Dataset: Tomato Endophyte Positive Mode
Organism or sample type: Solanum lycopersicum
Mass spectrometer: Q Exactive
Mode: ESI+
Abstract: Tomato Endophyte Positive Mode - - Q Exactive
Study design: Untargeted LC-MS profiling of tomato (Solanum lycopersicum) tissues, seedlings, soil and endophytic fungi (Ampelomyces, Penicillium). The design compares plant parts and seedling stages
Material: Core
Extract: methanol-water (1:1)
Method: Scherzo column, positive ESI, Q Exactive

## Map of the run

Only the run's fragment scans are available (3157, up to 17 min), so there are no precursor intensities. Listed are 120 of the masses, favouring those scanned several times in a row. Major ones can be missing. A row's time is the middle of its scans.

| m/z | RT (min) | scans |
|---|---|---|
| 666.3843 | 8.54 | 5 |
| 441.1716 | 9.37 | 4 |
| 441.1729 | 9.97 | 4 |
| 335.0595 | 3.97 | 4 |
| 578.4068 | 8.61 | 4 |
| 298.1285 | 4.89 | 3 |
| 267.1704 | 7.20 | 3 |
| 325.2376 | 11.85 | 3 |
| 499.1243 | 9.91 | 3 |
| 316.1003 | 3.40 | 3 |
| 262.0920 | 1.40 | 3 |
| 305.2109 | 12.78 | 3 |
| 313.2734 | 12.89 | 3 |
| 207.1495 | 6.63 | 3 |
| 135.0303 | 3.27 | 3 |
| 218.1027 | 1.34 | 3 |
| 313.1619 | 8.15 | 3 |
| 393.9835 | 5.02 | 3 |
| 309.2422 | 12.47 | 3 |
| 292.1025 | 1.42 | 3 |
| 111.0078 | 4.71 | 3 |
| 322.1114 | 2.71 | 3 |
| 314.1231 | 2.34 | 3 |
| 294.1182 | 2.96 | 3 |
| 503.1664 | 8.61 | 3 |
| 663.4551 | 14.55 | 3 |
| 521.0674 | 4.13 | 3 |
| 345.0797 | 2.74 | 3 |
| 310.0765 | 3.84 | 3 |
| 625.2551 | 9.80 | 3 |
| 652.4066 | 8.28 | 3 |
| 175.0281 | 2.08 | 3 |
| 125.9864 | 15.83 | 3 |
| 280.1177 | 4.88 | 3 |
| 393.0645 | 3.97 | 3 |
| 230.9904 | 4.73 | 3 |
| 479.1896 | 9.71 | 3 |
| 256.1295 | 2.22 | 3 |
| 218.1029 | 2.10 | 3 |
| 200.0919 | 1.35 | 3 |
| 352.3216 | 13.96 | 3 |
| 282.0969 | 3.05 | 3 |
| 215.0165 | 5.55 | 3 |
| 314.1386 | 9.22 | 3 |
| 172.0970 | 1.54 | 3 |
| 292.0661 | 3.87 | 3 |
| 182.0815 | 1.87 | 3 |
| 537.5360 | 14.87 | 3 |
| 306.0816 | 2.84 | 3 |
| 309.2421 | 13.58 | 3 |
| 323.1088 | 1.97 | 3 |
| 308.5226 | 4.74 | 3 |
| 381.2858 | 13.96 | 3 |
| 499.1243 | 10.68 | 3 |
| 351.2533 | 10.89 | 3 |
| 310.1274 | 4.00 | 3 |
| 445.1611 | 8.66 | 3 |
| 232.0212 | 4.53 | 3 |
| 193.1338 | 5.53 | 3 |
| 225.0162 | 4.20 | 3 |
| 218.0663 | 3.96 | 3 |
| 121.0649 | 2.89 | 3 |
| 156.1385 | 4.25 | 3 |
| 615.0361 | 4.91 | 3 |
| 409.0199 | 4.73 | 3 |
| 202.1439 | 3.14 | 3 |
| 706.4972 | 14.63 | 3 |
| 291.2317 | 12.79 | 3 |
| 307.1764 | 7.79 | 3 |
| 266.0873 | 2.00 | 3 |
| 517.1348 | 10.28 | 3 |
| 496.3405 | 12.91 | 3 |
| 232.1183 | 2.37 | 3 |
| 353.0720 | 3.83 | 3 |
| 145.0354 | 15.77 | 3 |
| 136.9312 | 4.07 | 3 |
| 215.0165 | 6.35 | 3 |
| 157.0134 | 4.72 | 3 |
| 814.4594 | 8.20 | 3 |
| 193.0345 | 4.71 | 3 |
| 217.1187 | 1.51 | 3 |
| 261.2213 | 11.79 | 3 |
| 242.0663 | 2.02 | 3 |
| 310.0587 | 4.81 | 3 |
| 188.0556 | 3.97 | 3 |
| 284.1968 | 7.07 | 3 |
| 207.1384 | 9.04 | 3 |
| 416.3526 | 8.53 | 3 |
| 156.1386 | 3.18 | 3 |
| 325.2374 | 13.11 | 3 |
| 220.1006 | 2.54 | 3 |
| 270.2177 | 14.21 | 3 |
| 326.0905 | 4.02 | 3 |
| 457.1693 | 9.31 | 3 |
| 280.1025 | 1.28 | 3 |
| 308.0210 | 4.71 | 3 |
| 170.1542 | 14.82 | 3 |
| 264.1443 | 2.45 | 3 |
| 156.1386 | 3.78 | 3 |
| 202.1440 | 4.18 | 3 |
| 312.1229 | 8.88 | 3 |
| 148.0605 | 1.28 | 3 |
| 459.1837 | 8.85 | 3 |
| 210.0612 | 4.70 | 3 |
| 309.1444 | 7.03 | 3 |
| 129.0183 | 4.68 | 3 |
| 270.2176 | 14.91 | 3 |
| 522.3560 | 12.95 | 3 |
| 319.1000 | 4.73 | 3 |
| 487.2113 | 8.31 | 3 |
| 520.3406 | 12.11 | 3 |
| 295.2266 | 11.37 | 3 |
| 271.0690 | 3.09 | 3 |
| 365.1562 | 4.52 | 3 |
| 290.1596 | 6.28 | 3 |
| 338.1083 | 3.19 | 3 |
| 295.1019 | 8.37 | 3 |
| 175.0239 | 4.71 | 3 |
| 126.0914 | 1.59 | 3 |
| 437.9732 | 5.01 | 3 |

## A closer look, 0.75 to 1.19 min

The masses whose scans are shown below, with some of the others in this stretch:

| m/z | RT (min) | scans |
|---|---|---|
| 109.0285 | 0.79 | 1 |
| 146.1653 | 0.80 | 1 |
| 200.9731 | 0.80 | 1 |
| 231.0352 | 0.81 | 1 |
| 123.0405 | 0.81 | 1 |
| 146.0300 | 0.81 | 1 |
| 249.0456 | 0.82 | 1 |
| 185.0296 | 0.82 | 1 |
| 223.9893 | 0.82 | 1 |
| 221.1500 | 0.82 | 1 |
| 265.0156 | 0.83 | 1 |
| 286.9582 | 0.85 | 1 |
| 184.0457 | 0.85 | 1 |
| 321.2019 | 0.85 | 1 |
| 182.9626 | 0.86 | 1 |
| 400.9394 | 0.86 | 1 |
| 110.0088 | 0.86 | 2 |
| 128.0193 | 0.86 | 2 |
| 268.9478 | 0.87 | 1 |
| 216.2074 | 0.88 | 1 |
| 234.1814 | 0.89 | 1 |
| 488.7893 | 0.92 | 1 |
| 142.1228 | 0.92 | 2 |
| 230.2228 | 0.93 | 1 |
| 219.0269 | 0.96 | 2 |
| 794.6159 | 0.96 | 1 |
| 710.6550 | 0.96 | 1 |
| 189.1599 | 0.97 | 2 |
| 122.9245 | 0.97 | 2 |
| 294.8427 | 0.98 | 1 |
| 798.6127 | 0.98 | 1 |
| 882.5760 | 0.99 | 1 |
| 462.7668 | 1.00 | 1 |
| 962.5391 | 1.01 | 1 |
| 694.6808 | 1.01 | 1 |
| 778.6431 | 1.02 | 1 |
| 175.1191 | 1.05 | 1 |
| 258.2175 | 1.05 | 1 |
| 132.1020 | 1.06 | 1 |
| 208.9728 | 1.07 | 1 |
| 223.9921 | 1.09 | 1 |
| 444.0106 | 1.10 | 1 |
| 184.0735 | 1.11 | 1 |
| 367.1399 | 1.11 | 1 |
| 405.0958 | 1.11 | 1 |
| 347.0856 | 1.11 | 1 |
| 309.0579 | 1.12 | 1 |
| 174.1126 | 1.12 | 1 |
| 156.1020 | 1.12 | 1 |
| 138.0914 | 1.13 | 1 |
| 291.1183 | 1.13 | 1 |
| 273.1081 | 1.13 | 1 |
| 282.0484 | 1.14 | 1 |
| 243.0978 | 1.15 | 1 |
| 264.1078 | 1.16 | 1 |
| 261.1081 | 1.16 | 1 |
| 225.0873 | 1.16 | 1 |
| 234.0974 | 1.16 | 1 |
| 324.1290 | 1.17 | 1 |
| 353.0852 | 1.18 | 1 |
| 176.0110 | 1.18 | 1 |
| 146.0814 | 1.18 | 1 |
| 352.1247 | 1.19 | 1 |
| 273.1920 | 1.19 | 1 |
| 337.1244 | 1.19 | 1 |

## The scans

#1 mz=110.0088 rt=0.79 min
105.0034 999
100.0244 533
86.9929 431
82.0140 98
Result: Likely magnesium adduct ion: MgC3H4NO2+.

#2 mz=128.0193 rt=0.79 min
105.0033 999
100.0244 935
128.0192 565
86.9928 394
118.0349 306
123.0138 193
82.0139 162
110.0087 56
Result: Likely magnesium adduct ion: MgC3H6NO3+.

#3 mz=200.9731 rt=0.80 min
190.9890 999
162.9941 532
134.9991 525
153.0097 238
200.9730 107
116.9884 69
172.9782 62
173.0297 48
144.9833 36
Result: Likely calcium adduct ion: CaC8H3NO3+.

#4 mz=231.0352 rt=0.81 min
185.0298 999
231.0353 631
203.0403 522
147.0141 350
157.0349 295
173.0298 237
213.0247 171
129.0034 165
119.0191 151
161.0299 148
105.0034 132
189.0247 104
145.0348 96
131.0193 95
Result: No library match. Formula: undetermined. Neutral losses: H2O to 213.0247, CO to 203.0403, CH2O2 to 185.0298, C2H2O3 to 157.0349.

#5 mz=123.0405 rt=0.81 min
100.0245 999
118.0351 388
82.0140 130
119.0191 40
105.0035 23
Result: Likely magnesium adduct ion: MgC4H7N2O+.

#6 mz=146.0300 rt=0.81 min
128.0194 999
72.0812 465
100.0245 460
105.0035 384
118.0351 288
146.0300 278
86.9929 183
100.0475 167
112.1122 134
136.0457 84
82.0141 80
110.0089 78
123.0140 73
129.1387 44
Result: Likely magnesium adduct ion: MgC3H8NO4+.

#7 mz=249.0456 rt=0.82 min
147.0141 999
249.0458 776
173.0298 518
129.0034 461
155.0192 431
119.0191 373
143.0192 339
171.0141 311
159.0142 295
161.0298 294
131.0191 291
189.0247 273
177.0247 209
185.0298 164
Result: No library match. Formula: undetermined. Neutral losses: C2H4O2 to 189.0247, CH2O2 + H2O to 185.0298.

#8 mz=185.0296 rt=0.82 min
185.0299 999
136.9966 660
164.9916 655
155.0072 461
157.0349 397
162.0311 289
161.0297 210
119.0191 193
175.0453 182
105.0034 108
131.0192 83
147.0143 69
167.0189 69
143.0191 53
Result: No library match. Formula: undetermined. Neutral losses: H2O to 167.0189, CO to 157.0349.

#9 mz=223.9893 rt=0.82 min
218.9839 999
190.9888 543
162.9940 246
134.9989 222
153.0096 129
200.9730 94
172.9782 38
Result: Reads as metal adduct ion.

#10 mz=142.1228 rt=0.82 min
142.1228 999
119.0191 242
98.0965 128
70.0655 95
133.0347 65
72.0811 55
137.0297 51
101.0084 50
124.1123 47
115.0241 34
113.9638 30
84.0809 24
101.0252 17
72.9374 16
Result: The ion is C8H16NO+. May be an in-source fragment.

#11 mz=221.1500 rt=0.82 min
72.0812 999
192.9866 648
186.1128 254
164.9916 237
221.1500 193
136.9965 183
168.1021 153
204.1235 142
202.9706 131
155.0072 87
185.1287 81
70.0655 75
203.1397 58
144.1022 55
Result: Likely formula C9H20N2O4 ([M+H]+, ion C9H21N2O4+). Class: Organooxygen compounds.
Chance of each structure for C9H20N2O4 [M+H]+: NCCCCNCC(=O)C(O)C(O)CO (in silico) 18% | 2-(4-aminobutylamino)oxane-3,4,5-triol, NCCCCNC1OCC(O)C(O)C1O 3% | something else 79%
Peak formulas, by exact mass: m/z 70.0655 C4H8N+ | m/z 72.0812 C4H10N+ | m/z 144.1022 C7H14NO2+ (C2H7NO2 lost) | m/z 168.1021 C9H14NO2+ (2 H2O + NH3 lost) | m/z 185.1287 C9H17N2O2+ (2 H2O lost) | m/z 186.1128 C9H16NO3+ (H2O + NH3 lost) | m/z 203.1397 C9H19N2O3+ (H2O lost) | m/z 204.1235 C9H18NO4+ (NH3 lost) | m/z 221.1500 precursor

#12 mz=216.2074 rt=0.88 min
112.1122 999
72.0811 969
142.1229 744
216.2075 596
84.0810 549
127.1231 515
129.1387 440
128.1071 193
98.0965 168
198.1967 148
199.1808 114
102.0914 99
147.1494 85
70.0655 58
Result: Likely formula C11H25N3O ([M+H]+, ion C11H26N3O+).
Chance of each structure for C11H25N3O [M+H]+: CC(=O)CCNCCCCNCCCN (in silico) 7% | NCCCNCCCCNCCCC=O (in silico) 4% | something else 89%
Peak formulas, by exact mass: m/z 70.0655 C4H8N+ | m/z 72.0811 C4H10N+ | m/z 84.0810 C5H10N+ | m/z 98.0965 C6H12N+ | m/z 102.0914 C5H12NO+ | m/z 112.1122 C7H14N+ | m/z 127.1231 C7H15N2+ (C4H11NO lost) | m/z 128.1071 C7H14NO+ (C4H12N2 lost) | m/z 129.1387 C7H17N2+ (C4H9NO lost) | m/z 142.1229 C8H16NO+ (C3H10N2 lost) | m/z 147.1494 C7H19N2O+ (C4H7N lost) | m/z 198.1967 C11H24N3+ (H2O lost) | m/z 199.1808 C11H23N2O+ (NH3 lost) | m/z 216.2075 precursor

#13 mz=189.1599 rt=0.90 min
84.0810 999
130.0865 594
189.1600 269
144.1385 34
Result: The ion is C9H21N2O2+. Class: Carboxylic acids and derivatives.
Peak formulas, by exact mass: m/z 84.0810 C5H10N+ | m/z 130.0865 C6H12NO2+ (C3H9N lost) | m/z 189.1600 precursor

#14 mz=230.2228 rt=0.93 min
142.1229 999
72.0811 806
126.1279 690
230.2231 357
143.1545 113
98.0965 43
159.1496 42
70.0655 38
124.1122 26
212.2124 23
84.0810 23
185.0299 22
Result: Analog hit: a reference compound | CCCC(=O)NCCCCNCCCN | [M+H]+ | delta +14.0157 | +CH2. Formula C12H27N3O, [M+H]+. Likely change: one more CH2 (methylated form or homolog). The link is tentative.
Peak formulas, by exact mass: m/z 70.0655 C4H8N+ | m/z 72.0811 C4H10N+ | m/z 84.0810 C5H10N+ | m/z 98.0965 C6H12N+ | m/z 126.1279 C8H16N+ | m/z 142.1229 C8H16NO+ (C4H12N2 lost) | m/z 143.1545 C8H19N2+ (C4H9NO lost) | m/z 159.1496 C8H19N2O+ (C4H9N lost) | m/z 230.2231 precursor

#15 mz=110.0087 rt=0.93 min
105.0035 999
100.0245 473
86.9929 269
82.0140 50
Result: Likely magnesium adduct ion: MgC3H4NO2+.

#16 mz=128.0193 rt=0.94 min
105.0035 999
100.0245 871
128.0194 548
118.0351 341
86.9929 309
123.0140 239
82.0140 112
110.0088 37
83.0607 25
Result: Likely magnesium adduct ion: MgC3H6NO3+.

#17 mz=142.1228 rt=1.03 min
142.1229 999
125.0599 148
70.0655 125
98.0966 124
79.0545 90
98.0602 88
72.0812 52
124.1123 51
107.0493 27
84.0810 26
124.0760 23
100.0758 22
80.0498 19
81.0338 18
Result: Likely formula C8H15NO ([M+H]+, ion C8H16NO+).
Chance of each structure for C8H15NO [M+H]+: 3-(1-Pyrrolidinyl)-2-butanone, CC(=O)C(C)N1CCCC1 26% | something else 74%
Peak formulas, by exact mass: m/z 70.0655 C4H8N+ (C4H8O lost) | m/z 72.0812 C4H10N+ (C4H6O lost) | m/z 79.0545 C6H7+ | m/z 80.0498 C5H6N+ | m/z 84.0810 C5H10N+ (C3H6O lost) | m/z 98.0602 C5H8NO+ (C3H8 lost) | m/z 98.0966 C6H12N+ (C2H4O lost) | m/z 100.0758 C5H10NO+ (C3H6 lost) | m/z 124.1123 C8H14N+ (H2O lost) | m/z 142.1229 precursor

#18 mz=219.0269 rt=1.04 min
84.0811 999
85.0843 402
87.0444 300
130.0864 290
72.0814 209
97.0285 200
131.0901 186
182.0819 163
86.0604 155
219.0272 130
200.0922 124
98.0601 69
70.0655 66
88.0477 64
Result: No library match. Formula: undetermined. Small ions: 97.0285 C5H5O2+, 86.0604 C4H8NO+, 70.0655 C4H8N+.

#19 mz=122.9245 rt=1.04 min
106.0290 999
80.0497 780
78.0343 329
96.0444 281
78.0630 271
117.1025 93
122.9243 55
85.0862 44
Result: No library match. Formula: undetermined.

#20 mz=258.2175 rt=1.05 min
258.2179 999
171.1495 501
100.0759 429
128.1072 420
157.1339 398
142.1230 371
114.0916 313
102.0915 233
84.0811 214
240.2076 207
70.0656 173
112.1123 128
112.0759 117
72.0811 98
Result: Ion formula probably C13H28N3O2+.
Chance of each structure for C13H27N3O2 [M+H]+: CCCC(=O)NCCCNCCCCNC(C)=O (in silico) 12% | something else 88%
Peak formulas, by exact mass: m/z 70.0656 C4H8N+ | m/z 72.0811 C4H10N+ | m/z 84.0811 C5H10N+ | m/z 100.0759 C5H10NO+ | m/z 102.0915 C5H12NO+ | m/z 112.0759 C6H10NO+ | m/z 112.1123 C7H14N+ | m/z 114.0916 C6H12NO+ | m/z 128.1072 C7H14NO+ | m/z 142.1230 C8H16NO+ | m/z 157.1339 C8H17N2O+ | m/z 171.1495 C9H19N2O+ (C4H9NO lost) | m/z 240.2076 C13H26N3O+ (H2O lost) | m/z 258.2179 precursor

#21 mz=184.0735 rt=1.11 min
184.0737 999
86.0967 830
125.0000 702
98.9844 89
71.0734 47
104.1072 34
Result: C5H15NO4P, seen as [M]+. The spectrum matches Phosphocholine, C[N+](C)(C)CCOP(=O)(O)O (MSI level 2). Class: Organic nitrogen compounds > Organonitrogen compounds.
Peak formulas, by exact mass: m/z 86.0967 C5H12N+ (H3PO4 lost) | m/z 98.9844 H4O4P+ (C5H11N lost) | m/z 104.1072 C5H14NO+ choline | m/z 125.0000 C2H6O4P+ (C3H9N lost) | m/z 184.0737 precursor

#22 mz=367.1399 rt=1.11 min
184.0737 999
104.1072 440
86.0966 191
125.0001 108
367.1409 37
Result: The ion is C10H29N2O8P2+. Another ion of the same compound would help confirm this.
Peak formulas, by exact mass: m/z 86.0966 C5H12N+ | m/z 104.1072 C5H14NO+ | m/z 125.0001 C2H6O4P+ | m/z 184.0737 C5H15NO4P+ | m/z 367.1409 precursor

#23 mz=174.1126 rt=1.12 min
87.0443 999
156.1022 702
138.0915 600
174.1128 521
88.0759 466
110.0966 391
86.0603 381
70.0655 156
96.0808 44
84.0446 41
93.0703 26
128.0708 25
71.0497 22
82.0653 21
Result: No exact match. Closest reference: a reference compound, CC(CO)NCCCC(=O)O ([M+H]+ 162.1125), shifted by +12.0000 (+C). So [M+H]+ of C8H15NO3. The scaffold is a hypothesis.
Peak formulas, by exact mass: m/z 70.0655 C4H8N+ | m/z 86.0603 C4H8NO+ (C4H8O2 lost) | m/z 87.0443 C4H7O2+ (C4H9NO lost) | m/z 88.0759 C4H10NO+ (C4H6O2 lost) | m/z 110.0966 C7H12N+ (CH2O2 + H2O lost) | m/z 138.0915 C8H12NO+ (2 H2O lost) | m/z 156.1022 C8H14NO2+ (H2O lost) | m/z 174.1128 precursor

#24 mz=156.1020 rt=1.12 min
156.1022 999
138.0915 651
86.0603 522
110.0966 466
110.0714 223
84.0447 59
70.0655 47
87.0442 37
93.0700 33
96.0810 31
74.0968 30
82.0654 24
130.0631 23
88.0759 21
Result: Appears at about the same time as scan 23, and the two masses fit one molecule, C8H15NO3, as [M+H]+ there and [M+H-H2O]+ here. That would make the ion C8H14NO2+.
Peak formulas, by exact mass: m/z 70.0655 C4H8N+ (C4H6O2 lost) | m/z 74.0968 C4H12N+ (C4H2O2 lost) | m/z 84.0447 C4H6NO+ (C4H8O lost) | m/z 86.0603 C4H8NO+ (C4H6O lost) | m/z 87.0442 C4H7O2+ (C4H7N lost) | m/z 93.0700 C7H9+ (CH5NO2 lost) | m/z 96.0810 C6H10N+ (C2H4O2 lost) | m/z 110.0966 C7H12N+ (CH2O2 lost) | m/z 138.0915 C8H12NO+ (H2O lost) | m/z 156.1022 precursor

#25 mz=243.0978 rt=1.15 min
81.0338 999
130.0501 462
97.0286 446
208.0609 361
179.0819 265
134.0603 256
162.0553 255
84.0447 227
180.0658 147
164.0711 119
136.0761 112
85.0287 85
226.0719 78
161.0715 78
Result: The ion is C10H15N2O5+. Class: Carboxylic acids and derivatives.
Peak formulas, by exact mass: m/z 81.0338 C5H5O+ | m/z 84.0447 C4H6NO+ | m/z 85.0287 C4H5O2+ | m/z 97.0286 C5H5O2+ | m/z 130.0501 C5H8NO3+ | m/z 134.0603 C8H8NO+ | m/z 136.0761 C8H10NO+ | m/z 161.0715 C9H9N2O+ | m/z 162.0553 C9H8NO2+ | m/z 164.0711 C9H10NO2+ (CH5NO3 lost) | m/z 179.0819 C9H11N2O2+ (CH2O2 + H2O lost) | m/z 180.0658 C9H10NO3+ (CH5NO2 lost) | m/z 208.0609 C10H10NO4+ (H2O + NH3 lost) | m/z 226.0719 C10H12NO5+ (NH3 lost)

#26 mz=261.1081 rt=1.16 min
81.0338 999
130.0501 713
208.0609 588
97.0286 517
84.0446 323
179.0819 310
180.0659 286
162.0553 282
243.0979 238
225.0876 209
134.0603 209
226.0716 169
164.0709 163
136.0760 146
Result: Likely formula C10H16N2O6 ([M+H]+, ion C10H17N2O6+). Class: Carboxylic acids and derivatives.
Peak formulas, by exact mass: m/z 81.0338 C5H5O+ | m/z 84.0446 C4H6NO+ | m/z 97.0286 C5H5O2+ | m/z 130.0501 C5H8NO3+ | m/z 134.0603 C8H8NO+ | m/z 136.0760 C8H10NO+ | m/z 162.0553 C9H8NO2+ | m/z 164.0709 C9H10NO2+ | m/z 179.0819 C9H11N2O2+ | m/z 180.0659 C9H10NO3+ | m/z 208.0609 C10H10NO4+ (2 H2O + NH3 lost) | m/z 225.0876 C10H13N2O4+ (2 H2O lost) | m/z 226.0716 C10H12NO5+ (H2O + NH3 lost) | m/z 243.0979 C10H15N2O5+ (H2O lost)

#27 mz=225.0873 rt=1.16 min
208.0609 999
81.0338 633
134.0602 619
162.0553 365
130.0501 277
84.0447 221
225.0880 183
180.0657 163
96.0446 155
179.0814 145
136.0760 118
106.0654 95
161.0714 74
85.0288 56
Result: Comes out with scan 26, and together they fit one molecule, C10H16N2O6, as [M+H]+ there and [M+H-2H2O]+ here. That would make the ion C10H13N2O4+.
Peak formulas, by exact mass: m/z 81.0338 C5H5O+ | m/z 84.0447 C4H6NO+ | m/z 85.0288 C4H5O2+ | m/z 96.0446 C5H6NO+ | m/z 106.0654 C7H8N+ | m/z 130.0501 C5H8NO3+ (C5H5NO lost) | m/z 134.0602 C8H8NO+ (C2H5NO3 lost) | m/z 136.0760 C8H10NO+ (C2H3NO3 lost) | m/z 161.0714 C9H9N2O+ (CH2O2 + H2O lost) | m/z 162.0553 C9H8NO2+ (CH5NO2 lost) | m/z 179.0814 C9H11N2O2+ (CH2O2 lost) | m/z 180.0657 C9H10NO3+ (CH3NO lost) | m/z 208.0609 C10H10NO4+ (NH3 lost) | m/z 225.0880 precursor

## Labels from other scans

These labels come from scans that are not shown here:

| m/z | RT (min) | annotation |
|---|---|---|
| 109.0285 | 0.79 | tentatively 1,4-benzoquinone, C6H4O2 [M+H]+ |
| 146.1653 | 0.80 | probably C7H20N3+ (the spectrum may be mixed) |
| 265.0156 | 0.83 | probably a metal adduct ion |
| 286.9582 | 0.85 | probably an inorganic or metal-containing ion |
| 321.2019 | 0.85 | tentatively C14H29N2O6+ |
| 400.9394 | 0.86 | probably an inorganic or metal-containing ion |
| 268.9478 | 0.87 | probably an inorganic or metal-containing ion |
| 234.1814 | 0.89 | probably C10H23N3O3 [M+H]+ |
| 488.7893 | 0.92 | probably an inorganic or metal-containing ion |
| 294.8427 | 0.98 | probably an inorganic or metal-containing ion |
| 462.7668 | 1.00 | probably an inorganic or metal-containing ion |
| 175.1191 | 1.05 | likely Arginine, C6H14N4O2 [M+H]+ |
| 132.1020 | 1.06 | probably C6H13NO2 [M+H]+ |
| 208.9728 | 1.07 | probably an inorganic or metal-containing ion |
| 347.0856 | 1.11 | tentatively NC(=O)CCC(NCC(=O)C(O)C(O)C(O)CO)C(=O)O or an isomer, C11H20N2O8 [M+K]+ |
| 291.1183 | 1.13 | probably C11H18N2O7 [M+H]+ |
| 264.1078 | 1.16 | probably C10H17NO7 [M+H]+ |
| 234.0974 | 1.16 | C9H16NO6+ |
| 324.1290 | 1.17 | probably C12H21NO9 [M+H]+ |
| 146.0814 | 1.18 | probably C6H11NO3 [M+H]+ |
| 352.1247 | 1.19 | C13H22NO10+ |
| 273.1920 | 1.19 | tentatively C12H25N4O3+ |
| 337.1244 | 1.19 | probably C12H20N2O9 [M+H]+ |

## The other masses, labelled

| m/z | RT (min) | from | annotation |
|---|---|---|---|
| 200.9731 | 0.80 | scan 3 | probably a calcium adduct ion |
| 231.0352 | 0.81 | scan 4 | unknown |
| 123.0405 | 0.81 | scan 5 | probably a magnesium adduct ion |
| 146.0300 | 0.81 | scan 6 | probably a magnesium adduct ion |
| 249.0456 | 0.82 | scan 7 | unknown |
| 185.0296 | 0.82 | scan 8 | unknown |
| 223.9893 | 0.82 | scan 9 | probably a metal adduct ion |
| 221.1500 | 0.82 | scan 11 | probably C9H20N2O4 [M+H]+ |
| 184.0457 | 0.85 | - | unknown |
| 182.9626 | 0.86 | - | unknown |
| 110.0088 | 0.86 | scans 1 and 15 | probably a magnesium adduct ion |
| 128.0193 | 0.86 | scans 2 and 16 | probably a magnesium adduct ion |
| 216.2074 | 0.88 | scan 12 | probably C11H25N3O [M+H]+ |
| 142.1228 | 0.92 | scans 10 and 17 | probably C8H15NO [M+H]+ |
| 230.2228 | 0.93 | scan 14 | probably C12H27N3O [M+H]+ |
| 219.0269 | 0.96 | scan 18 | unknown |
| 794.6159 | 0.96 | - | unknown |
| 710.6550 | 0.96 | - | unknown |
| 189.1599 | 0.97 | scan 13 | C9H21N2O2+ |
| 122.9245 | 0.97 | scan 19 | unknown |
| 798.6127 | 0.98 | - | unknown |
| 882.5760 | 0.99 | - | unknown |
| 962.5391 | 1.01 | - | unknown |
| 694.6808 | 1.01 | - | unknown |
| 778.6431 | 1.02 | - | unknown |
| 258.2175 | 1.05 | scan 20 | tentatively C13H28N3O2+ |
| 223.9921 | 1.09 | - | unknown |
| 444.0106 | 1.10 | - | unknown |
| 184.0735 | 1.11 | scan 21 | putatively Phosphocholine, C5H15NO4P [M]+ |
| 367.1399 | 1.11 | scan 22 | probably C10H29N2O8P2+ |
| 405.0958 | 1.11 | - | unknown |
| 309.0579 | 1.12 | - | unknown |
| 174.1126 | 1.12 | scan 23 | probably C8H15NO3 [M+H]+ |
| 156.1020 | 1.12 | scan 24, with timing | probably [M+H-H2O]+ of the molecule that gives 174.1126 (C8H15NO3) |
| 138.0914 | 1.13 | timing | probably [M+H-2H2O]+ of the molecule that gives 174.1126 (C8H15NO3) |
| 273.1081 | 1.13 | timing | probably [M+H-H2O]+ of the molecule that gives 291.1183 (C11H18N2O7) |
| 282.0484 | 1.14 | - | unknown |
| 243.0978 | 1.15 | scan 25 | C10H15N2O5+ |
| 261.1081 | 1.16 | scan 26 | probably C10H16N2O6 [M+H]+ |
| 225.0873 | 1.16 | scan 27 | C10H13N2O4+ |
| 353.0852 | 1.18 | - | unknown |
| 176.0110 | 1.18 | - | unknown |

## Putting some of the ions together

- At 1.12 min, 3 masses probably come from one molecule, C8H15NO3: 174.1126 [M+H]+, 156.1020 [M+H-H2O]+ and 138.0914 [M+H-2H2O]+.
- At 1.13 min, 2 masses probably come from one molecule, C11H18N2O7: 291.1183 [M+H]+ and 273.1081 [M+H-H2O]+.